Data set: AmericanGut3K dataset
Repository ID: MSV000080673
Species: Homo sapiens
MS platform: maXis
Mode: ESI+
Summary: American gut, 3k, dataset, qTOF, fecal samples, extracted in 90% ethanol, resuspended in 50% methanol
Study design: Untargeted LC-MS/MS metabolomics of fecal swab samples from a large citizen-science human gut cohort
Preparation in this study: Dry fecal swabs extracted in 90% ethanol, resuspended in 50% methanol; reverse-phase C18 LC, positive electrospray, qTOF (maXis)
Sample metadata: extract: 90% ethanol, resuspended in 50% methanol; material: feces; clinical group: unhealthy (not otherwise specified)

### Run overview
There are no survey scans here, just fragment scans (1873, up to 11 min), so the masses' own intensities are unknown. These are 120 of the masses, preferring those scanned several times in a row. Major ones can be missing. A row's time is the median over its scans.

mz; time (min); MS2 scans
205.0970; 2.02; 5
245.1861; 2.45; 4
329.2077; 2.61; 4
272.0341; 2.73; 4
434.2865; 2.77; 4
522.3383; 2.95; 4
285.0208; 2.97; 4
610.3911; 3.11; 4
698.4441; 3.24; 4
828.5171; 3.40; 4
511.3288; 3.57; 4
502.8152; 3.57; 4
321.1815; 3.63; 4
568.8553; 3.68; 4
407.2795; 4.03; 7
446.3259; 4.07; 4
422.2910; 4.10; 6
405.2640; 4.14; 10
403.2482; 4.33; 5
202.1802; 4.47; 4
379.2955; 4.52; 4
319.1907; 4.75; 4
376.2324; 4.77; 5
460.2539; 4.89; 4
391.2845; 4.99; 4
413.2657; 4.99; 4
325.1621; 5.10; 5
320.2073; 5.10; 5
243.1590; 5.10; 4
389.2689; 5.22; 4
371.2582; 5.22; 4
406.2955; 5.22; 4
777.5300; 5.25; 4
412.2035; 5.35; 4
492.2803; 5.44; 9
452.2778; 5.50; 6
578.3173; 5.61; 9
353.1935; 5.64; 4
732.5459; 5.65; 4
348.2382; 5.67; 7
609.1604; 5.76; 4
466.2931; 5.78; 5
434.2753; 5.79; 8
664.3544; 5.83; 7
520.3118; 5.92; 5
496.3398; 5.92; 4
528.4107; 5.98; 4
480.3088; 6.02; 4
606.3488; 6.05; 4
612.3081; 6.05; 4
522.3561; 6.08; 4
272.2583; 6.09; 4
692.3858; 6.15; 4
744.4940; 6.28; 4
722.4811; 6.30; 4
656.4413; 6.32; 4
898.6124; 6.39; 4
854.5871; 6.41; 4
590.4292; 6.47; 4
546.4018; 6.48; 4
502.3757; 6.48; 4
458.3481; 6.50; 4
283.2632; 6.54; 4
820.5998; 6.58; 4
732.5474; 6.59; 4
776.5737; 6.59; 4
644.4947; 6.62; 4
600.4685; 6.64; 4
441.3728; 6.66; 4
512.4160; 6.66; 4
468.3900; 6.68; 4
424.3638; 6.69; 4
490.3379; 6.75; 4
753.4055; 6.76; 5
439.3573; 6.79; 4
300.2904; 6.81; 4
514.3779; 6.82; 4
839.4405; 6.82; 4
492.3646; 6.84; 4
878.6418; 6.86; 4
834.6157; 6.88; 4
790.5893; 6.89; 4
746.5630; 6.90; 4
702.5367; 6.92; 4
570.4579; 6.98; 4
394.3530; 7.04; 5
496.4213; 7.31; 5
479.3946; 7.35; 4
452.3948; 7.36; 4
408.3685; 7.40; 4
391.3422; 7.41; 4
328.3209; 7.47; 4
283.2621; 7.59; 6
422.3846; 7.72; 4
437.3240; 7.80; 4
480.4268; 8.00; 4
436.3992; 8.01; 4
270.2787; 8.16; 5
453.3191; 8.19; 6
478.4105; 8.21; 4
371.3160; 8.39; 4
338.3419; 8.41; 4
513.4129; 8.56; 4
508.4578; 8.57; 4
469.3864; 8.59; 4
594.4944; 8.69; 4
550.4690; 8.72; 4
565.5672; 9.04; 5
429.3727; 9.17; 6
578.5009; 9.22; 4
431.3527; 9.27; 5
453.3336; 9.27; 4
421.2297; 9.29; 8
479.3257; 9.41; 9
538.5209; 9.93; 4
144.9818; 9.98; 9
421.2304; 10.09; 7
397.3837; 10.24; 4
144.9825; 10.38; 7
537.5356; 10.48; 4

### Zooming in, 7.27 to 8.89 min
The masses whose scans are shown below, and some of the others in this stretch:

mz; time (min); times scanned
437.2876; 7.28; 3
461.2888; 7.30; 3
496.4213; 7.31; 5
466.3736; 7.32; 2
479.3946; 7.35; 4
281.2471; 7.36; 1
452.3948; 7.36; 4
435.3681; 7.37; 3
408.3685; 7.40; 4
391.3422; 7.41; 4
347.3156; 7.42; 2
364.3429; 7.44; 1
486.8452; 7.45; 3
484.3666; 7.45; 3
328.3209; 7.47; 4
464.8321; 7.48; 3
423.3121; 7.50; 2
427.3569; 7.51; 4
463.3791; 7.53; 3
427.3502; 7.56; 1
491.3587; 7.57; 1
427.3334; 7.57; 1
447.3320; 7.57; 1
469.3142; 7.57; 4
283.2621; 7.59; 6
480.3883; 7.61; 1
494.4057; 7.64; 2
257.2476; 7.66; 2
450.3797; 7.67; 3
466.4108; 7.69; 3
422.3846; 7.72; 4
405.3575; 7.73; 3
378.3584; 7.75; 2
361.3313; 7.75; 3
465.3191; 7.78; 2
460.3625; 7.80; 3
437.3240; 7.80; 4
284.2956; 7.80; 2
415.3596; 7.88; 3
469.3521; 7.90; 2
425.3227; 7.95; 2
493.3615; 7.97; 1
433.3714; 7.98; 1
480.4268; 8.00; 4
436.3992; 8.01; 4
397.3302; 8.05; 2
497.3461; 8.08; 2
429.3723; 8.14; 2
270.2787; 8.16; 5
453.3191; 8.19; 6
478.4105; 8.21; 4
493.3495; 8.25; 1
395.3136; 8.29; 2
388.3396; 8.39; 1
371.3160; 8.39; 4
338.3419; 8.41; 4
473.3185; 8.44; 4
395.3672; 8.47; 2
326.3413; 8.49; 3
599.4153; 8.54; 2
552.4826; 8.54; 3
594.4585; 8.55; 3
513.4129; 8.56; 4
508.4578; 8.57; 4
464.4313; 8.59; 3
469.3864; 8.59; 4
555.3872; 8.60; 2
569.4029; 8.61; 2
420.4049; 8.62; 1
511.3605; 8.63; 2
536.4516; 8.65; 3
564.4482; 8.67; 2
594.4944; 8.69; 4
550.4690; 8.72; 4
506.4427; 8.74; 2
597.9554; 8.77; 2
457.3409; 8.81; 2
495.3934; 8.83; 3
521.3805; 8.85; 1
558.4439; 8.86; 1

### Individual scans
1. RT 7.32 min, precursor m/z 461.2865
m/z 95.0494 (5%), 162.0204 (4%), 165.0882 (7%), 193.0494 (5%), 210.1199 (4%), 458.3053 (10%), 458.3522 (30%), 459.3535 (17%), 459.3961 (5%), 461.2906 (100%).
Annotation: Low-mass fragments fit 95.0494 C6H7O+. No formula scored well. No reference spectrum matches.

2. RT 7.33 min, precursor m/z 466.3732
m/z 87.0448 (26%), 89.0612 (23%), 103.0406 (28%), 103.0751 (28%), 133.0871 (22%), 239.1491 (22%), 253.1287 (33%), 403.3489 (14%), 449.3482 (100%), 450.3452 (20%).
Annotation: Best ion formula, uncertain: C24H52NO7+. This scan alone may not settle the call.
Ranked candidates for C24H48O7 [M+NH4]+: 0.25 CCCCCCCCCCCCCCOCCOCCOCCOCCOCC(=O)O; 0.04 CCCCCCCCCCCCCCOC(OCCOCCOCCOCC)C(=O)O; 0.71 not listed
Peak assignments: 87.0448 C4H7O2+; 103.0751 C5H11O2+; 239.1491 C10H23O6+; 253.1287 C10H21O7+; 449.3482 C24H49O7+ (NH3 lost)

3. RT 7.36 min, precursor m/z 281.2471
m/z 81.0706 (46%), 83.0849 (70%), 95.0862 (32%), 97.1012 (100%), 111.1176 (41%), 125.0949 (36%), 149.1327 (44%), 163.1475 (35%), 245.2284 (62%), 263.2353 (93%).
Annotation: Composition C18H33O2+; not identified further.

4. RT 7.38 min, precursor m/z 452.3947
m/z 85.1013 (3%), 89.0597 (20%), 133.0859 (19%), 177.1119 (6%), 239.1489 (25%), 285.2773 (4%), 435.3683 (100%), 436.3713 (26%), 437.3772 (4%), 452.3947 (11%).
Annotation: [M+NH4]+ of C24H50O6; a weak lead is CCCCCCCCCCCCCCOCCOCCOCCOCCOCCO or something close to it.
Peak assignments: 239.1489 C10H23O6+; 435.3683 C24H51O6+ (NH3 lost); 452.3947 precursor

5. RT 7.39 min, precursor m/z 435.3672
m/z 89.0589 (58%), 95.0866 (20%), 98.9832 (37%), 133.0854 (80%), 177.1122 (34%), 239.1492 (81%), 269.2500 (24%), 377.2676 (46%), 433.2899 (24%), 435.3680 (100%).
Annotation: Comes out with scan 4, and the two masses fit one molecule, C24H50O6, as [M+NH4]+ there and [M+H]+ here. So this ion is probably C24H51O6+.
Ranked candidates for C24H50O6 [M+H]+: 0.27 CCCCCCCCCCCCCCOCCOCCOCCOCCOCCO; 0.15 CCCCCCCCOCCOCCOCCOCCOCCOCCCCCC; 0.05 CCCCCCCOCCOCCOCCOCCOCCOCCCCCCC; 0.05 CCCCCCCCCCOCCOCCOCCOCCOCCOCCCC; 0.48 not listed
Peak assignments: 95.0866 C7H11+; 239.1492 C10H23O6+ (C14H28 lost); 435.3680 precursor

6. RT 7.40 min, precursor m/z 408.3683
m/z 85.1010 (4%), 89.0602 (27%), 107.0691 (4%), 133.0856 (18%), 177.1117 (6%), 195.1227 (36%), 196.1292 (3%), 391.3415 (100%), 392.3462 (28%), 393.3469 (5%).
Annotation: [M+NH4]+ of C22H46O5; a weak lead is 2-[2-[2-(2-tetradecoxyethoxy)ethoxy]ethoxy]ethanol, CCCCCCCCCCCCCCOCCOCCOCCOCCO or something close to it.
Peak assignments: 85.1010 C6H13+; 195.1227 C8H19O5+; 391.3415 C22H47O5+ (NH3 lost)

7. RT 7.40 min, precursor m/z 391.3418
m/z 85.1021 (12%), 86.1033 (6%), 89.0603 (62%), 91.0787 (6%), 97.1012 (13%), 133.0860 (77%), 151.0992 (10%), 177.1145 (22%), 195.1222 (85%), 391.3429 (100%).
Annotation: Comes out with scan 6, and the two masses fit one molecule, C22H46O5, as [M+NH4]+ there and [M+H]+ here. So this ion is probably C22H47O5+.
Ranked candidates for C22H46O5 [M+H]+: 0.33 2-[2-[2-(2-tetradecoxyethoxy)ethoxy]ethoxy]ethanol, CCCCCCCCCCCCCCOCCOCCOCCOCCO; 0.04 2-[2-[2-(2-tetradecan-6-yloxyethoxy)ethoxy]ethoxy]ethanol, CCCCCCCCC(CCCCC)OCCOCCOCCOCCO; 0.63 not listed
Peak assignments: 85.1021 C6H13+; 97.1012 C7H13+; 195.1222 C8H19O5+ (C14H28 lost); 391.3429 precursor

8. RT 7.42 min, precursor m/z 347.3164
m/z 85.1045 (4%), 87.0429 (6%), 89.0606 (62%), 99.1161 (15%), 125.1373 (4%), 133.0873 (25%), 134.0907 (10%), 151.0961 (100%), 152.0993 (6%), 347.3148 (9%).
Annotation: [M+H]+ of C20H42O4; a weak lead is 2-[2-(2-tetradecoxyethoxy)ethoxy]ethanol, CCCCCCCCCCCCCCOCCOCCOCCO or something close to it. This scan alone may not settle the call.
Peak assignments: 99.1161 C7H15+; 151.0961 C6H15O4+ (C14H28 lost); 347.3148 precursor

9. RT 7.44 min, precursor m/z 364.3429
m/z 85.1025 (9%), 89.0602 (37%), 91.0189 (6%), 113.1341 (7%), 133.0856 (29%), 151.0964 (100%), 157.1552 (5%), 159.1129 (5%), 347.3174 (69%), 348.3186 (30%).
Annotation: Appears at about the same time as scan 8, and together they fit one molecule, C20H42O4, as [M+H]+ there and [M+NH4]+ here. The ion is then C20H46NO4+.
Peak assignments: 151.0964 C6H15O4+; 347.3174 C20H43O4+ (NH3 lost)

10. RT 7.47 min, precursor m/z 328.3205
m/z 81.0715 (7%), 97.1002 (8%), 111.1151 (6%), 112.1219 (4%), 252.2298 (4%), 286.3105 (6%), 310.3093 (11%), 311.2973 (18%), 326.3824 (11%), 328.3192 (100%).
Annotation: Losses from the precursor: H2O to 310.3093, C2H2O to 286.3105. No formula scored well. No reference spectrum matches.

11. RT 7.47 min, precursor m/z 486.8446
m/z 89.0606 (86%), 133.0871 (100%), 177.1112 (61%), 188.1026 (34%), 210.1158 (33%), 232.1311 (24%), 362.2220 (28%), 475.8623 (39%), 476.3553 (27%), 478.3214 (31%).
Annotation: No formula scored well. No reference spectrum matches.

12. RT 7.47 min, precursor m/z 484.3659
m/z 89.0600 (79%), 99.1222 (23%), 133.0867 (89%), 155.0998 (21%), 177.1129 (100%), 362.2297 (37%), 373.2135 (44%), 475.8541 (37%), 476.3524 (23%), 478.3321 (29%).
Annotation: Best ion formula, uncertain: C27H50NO6+. This scan alone may not settle the call. Much of the strong signal is not assigned to this ion.

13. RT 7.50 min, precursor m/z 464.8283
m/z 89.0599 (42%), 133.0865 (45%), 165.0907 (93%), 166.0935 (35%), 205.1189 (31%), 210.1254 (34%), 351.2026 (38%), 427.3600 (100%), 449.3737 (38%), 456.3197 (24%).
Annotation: Low-mass fragments fit 89.0599 C4H9O2+. Often a marker: 89.0599 (polyethylene glycol unit); isomers are possible. No formula scored well. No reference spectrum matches.

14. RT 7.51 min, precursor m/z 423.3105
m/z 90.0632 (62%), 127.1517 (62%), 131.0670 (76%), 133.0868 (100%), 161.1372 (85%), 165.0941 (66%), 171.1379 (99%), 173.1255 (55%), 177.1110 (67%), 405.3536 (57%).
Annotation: Best ion formula, uncertain: C25H43O5+. Much of the strong signal is not assigned to this ion.

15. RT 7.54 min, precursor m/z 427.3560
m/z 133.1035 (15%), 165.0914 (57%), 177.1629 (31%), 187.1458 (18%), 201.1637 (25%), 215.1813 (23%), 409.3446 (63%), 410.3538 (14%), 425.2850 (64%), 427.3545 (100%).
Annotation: Losses from the precursor: H2O to 409.3446. No formula scored well. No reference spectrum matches.

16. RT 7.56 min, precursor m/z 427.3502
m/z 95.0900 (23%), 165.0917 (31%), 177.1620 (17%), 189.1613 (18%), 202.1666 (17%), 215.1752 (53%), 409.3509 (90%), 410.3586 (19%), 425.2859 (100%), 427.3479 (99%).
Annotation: Low-mass fragments fit 165.0917 C10H13O2+. No formula scored well. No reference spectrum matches.

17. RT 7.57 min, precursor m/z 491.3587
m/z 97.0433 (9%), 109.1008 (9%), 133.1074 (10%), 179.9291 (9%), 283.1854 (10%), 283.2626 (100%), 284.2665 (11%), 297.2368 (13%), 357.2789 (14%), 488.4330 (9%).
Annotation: Best ion formula, uncertain: C26H51O8+. This scan alone may not settle the call.
Ranked candidates for C26H50O8 [M+H]+: 0.11 CCCCCCCCCCCCCCCC(=O)OCCOCCOCCOCCOCC(=O)O; 0.89 not listed
Peak assignments: 109.1008 C8H13+; 283.2626 C18H35O2+; 357.2789 C24H37O2+

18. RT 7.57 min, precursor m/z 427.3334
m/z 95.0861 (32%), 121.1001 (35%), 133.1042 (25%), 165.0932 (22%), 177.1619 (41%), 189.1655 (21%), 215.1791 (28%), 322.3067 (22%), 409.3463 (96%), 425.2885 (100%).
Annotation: Low-mass fragments fit 95.0861 C7H11+. No formula scored well. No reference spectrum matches.

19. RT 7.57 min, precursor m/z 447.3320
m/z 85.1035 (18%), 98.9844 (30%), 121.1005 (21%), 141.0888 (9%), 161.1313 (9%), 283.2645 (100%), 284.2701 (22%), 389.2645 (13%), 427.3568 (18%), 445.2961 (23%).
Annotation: Best ion formula, uncertain: C24H47O7+.

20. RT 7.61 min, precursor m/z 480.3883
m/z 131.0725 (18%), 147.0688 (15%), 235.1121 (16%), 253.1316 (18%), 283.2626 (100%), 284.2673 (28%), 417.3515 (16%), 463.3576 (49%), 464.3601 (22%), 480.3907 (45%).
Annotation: No formula scored well. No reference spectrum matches.

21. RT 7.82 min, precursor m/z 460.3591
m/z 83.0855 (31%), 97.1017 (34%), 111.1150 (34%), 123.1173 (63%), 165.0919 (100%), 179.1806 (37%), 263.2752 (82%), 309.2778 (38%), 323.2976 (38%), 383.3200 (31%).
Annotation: Low-mass fragments fit 123.1173 C9H15+, 97.1017 C7H13+, 83.0855 C6H11+. No formula scored well. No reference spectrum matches.

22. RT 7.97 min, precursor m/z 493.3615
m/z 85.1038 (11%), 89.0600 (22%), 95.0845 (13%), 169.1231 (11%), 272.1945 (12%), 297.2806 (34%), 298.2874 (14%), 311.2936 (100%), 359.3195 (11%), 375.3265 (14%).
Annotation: Low-mass fragments fit 169.1231 C10H17O2+, 89.0600 C4H9O2+. Often a marker: 89.0600 (polyethylene glycol unit); isomers are possible. No formula scored well. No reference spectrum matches.

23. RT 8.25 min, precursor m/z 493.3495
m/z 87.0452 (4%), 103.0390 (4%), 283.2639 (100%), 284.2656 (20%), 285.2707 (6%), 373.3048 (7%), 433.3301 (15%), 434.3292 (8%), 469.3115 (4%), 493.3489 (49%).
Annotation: Best ion formula, uncertain: C27H50NaO6+. This scan alone may not settle the call.
Peak assignments: 103.0390 C4H7O3+; 283.2639 C18H35O2+; 433.3301 C25H46NaO4+ (C2H4O2 lost)

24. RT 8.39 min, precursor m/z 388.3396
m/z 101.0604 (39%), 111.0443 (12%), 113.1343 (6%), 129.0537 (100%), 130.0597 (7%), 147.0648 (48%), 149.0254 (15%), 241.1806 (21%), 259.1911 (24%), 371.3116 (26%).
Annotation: Low-mass fragments fit 111.0443 C6H7O2+, 101.0604 C5H9O2+. No formula scored well. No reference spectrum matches.

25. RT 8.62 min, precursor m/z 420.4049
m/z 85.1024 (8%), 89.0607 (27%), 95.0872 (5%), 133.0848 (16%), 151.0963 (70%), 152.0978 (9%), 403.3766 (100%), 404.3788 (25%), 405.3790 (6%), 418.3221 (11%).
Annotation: Best ion formula, uncertain: C24H54NO4+. This ion alone may not settle the call.
Peak assignments: 151.0963 C6H15O4+; 403.3766 C24H51O4+ (NH3 lost)

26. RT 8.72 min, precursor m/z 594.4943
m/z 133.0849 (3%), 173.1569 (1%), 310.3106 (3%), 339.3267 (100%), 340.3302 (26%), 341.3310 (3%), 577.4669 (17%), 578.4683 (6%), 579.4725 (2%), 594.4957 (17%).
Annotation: Likely formula C32H64O8 ([M+NH4]+, ion C32H68NO8+). Much of the strong signal is not assigned to this ion.

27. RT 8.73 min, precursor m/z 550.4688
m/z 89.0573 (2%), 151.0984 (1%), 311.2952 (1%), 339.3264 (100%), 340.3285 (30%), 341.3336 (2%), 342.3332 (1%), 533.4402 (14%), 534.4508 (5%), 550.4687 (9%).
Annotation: Likely formula C30H60O7 ([M+NH4]+, ion C30H64NO7+). Much of the strong signal is not assigned to this ion.

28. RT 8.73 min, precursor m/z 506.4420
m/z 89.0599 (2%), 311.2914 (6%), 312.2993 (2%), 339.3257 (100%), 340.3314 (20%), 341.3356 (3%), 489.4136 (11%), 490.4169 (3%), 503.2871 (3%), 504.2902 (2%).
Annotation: Likely formula C28H56O6 ([M+NH4]+, ion C28H60NO6+). Much of the strong signal is not assigned to this ion.

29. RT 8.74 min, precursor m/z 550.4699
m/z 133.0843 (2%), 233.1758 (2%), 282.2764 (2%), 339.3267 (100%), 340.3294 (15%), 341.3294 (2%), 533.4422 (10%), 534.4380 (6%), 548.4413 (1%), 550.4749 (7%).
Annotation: Likely formula C30H60O7 ([M+NH4]+, ion C30H64NO7+). Much of the strong signal is not assigned to this ion.

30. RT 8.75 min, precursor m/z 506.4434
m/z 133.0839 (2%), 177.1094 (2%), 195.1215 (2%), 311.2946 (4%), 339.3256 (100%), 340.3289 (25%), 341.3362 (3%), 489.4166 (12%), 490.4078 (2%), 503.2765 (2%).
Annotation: Likely formula C28H56O6 ([M+NH4]+, ion C28H60NO6+). Much of the strong signal is not assigned to this ion.

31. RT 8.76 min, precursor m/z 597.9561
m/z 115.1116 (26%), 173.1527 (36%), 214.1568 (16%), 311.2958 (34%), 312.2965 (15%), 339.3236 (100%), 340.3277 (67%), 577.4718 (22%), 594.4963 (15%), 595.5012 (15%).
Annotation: No formula scored well. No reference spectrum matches.

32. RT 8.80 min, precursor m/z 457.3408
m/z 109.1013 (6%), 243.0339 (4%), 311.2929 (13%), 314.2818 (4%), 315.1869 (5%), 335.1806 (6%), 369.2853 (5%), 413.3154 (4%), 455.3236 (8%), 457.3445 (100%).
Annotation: Best ion formula, uncertain: C28H45N2O3+. This scan alone may not settle the call.

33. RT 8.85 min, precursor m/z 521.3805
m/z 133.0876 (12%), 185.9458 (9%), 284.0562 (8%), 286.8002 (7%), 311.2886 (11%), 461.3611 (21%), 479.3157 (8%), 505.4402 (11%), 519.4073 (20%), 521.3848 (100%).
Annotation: Losses from the precursor: C2H4O2 to 461.3611. No formula scored well. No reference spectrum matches.

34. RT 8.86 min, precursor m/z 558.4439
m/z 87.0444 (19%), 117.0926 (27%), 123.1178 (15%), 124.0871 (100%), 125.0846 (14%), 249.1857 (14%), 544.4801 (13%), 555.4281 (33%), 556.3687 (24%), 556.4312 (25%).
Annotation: Low-mass fragments fit 124.0871 C6H10N3+, 87.0444 C4H7O2+. No formula scored well. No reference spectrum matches.

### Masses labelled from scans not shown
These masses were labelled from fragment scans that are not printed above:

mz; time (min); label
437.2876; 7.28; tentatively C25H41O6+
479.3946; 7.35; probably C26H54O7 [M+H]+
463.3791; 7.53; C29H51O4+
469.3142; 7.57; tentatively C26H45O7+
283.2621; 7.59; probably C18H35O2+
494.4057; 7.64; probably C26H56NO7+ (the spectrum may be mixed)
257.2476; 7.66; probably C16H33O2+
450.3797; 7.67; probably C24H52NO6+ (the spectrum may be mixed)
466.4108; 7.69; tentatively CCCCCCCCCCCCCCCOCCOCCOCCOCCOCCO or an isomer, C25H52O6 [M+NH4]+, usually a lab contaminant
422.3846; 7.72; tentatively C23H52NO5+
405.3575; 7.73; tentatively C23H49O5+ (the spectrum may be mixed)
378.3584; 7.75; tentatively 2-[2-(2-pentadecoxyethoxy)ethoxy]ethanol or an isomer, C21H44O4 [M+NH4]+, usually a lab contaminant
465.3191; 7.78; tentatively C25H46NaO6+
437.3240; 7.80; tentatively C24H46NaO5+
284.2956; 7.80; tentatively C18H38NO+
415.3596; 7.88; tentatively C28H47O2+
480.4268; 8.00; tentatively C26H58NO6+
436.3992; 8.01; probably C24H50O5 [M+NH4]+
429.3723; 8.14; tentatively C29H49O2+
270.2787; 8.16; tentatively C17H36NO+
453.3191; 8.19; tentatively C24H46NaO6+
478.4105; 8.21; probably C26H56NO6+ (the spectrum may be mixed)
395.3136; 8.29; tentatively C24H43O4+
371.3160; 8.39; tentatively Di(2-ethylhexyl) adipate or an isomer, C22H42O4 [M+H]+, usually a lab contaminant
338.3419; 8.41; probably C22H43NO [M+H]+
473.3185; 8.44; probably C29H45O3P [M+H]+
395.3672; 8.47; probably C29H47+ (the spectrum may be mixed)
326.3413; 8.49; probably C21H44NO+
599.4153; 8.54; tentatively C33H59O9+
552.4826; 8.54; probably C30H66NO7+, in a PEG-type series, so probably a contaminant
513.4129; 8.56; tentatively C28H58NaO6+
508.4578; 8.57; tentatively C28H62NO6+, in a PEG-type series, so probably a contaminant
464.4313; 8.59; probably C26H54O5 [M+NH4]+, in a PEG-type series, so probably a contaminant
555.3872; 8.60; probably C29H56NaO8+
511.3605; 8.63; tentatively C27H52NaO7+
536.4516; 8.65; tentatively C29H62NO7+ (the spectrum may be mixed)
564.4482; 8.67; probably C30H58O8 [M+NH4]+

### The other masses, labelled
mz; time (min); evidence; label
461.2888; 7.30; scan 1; no label
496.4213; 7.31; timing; probably [M+NH4]+ of the molecule that gives 479.3946 (C26H54O7)
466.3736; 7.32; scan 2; tentatively C24H52NO7+
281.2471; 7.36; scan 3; probably C18H33O2+
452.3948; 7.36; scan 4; tentatively CCCCCCCCCCCCCCOCCOCCOCCOCCOCCO or an isomer, C24H50O6 [M+NH4]+, usually a lab contaminant
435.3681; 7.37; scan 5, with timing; probably [M+H]+ of the molecule that gives 452.3948 (tentatively CCCCCCCCCCCCCCOCCOCCOCCOCCOCCO or an isomer), usually a lab contaminant
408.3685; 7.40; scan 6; tentatively 2-[2-[2-(2-tetradecoxyethoxy)ethoxy]ethoxy]ethanol or an isomer, C22H46O5 [M+NH4]+, usually a lab contaminant
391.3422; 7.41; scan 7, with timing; probably [M+H]+ of the molecule that gives 408.3685 (C22H46O5), usually a lab contaminant
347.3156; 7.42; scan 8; tentatively 2-[2-(2-tetradecoxyethoxy)ethoxy]ethanol or an isomer, C20H42O4 [M+H]+, usually a lab contaminant
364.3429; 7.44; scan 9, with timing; probably [M+NH4]+ of the molecule that gives 347.3156 (tentatively 2-[2-(2-tetradecoxyethoxy)ethoxy]ethanol or an isomer), usually a lab contaminant
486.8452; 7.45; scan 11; no label
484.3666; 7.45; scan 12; tentatively C27H50NO6+ (the spectrum may be mixed)
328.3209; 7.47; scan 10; no label
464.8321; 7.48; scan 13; no label
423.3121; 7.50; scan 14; tentatively C25H43O5+ (the spectrum may be mixed)
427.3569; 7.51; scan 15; no label
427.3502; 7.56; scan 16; no label
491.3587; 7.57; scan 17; tentatively C26H51O8+
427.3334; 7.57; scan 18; no label
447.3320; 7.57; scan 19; tentatively C24H47O7+
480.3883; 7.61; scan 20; no label
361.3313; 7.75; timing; probably [M+H]+ of the molecule that gives 378.3584 (tentatively 2-[2-(2-pentadecoxyethoxy)ethoxy]ethanol or an isomer), usually a lab contaminant
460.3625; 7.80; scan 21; no label
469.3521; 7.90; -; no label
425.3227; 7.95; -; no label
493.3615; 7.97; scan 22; no label
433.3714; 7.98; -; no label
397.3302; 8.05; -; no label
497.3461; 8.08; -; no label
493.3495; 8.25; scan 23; tentatively C27H50NaO6+
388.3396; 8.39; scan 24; no label
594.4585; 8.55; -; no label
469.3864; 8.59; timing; probably [M+Na]+ of the molecule that gives 464.4313 (C26H54O5), in a PEG-type series, so probably a contaminant
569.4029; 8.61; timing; probably [M+Na]+ of the molecule that gives 564.4482 (C30H58O8)
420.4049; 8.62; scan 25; tentatively C24H54NO4+, in a PEG-type series, so probably a contaminant
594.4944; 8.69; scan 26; probably C32H64O8 [M+NH4]+ (the spectrum may be mixed)
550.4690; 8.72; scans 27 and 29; probably C30H60O7 [M+NH4]+ (the spectrum may be mixed)
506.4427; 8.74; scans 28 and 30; probably C28H56O6 [M+NH4]+ (the spectrum may be mixed)
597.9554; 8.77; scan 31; no label
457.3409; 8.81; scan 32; tentatively C28H45N2O3+
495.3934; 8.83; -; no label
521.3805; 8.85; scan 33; no label
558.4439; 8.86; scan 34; no label

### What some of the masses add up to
- At 7.35 min, 2 masses probably come from one molecule, C26H54O7: 479.3946 [M+H]+ and 496.4213 [M+NH4]+.
- At 7.36 min, 2 masses probably come from one molecule, tentatively CCCCCCCCCCCCCCOCCOCCOCCOCCOCCO or an isomer (C24H50O6), usually a lab contaminant: 452.3948 [M+NH4]+ and 435.3681 [M+H]+.
- At 7.40 min, 2 masses probably come from one molecule, tentatively 2-[2-[2-(2-tetradecoxyethoxy)ethoxy]ethoxy]ethanol or an isomer (C22H46O5), usually a lab contaminant: 408.3685 [M+NH4]+ and 391.3422 [M+H]+.
- At 7.42 min, 2 masses probably come from one molecule, tentatively 2-[2-(2-tetradecoxyethoxy)ethoxy]ethanol or an isomer (C20H42O4), usually a lab contaminant: 347.3156 [M+H]+ and 364.3429 [M+NH4]+.
- At 7.75 min, 2 masses probably come from one molecule, tentatively 2-[2-(2-pentadecoxyethoxy)ethoxy]ethanol or an isomer (C21H44O4), usually a lab contaminant: 378.3584 [M+NH4]+ and 361.3313 [M+H]+.
- At 8.59 min, 2 masses probably come from one molecule, C26H54O5, in a PEG-type series, so probably a contaminant: 464.4313 [M+NH4]+ and 469.3864 [M+Na]+.
- At 8.67 min, 2 masses probably come from one molecule, C30H58O8: 564.4482 [M+NH4]+ and 569.4029 [M+Na]+.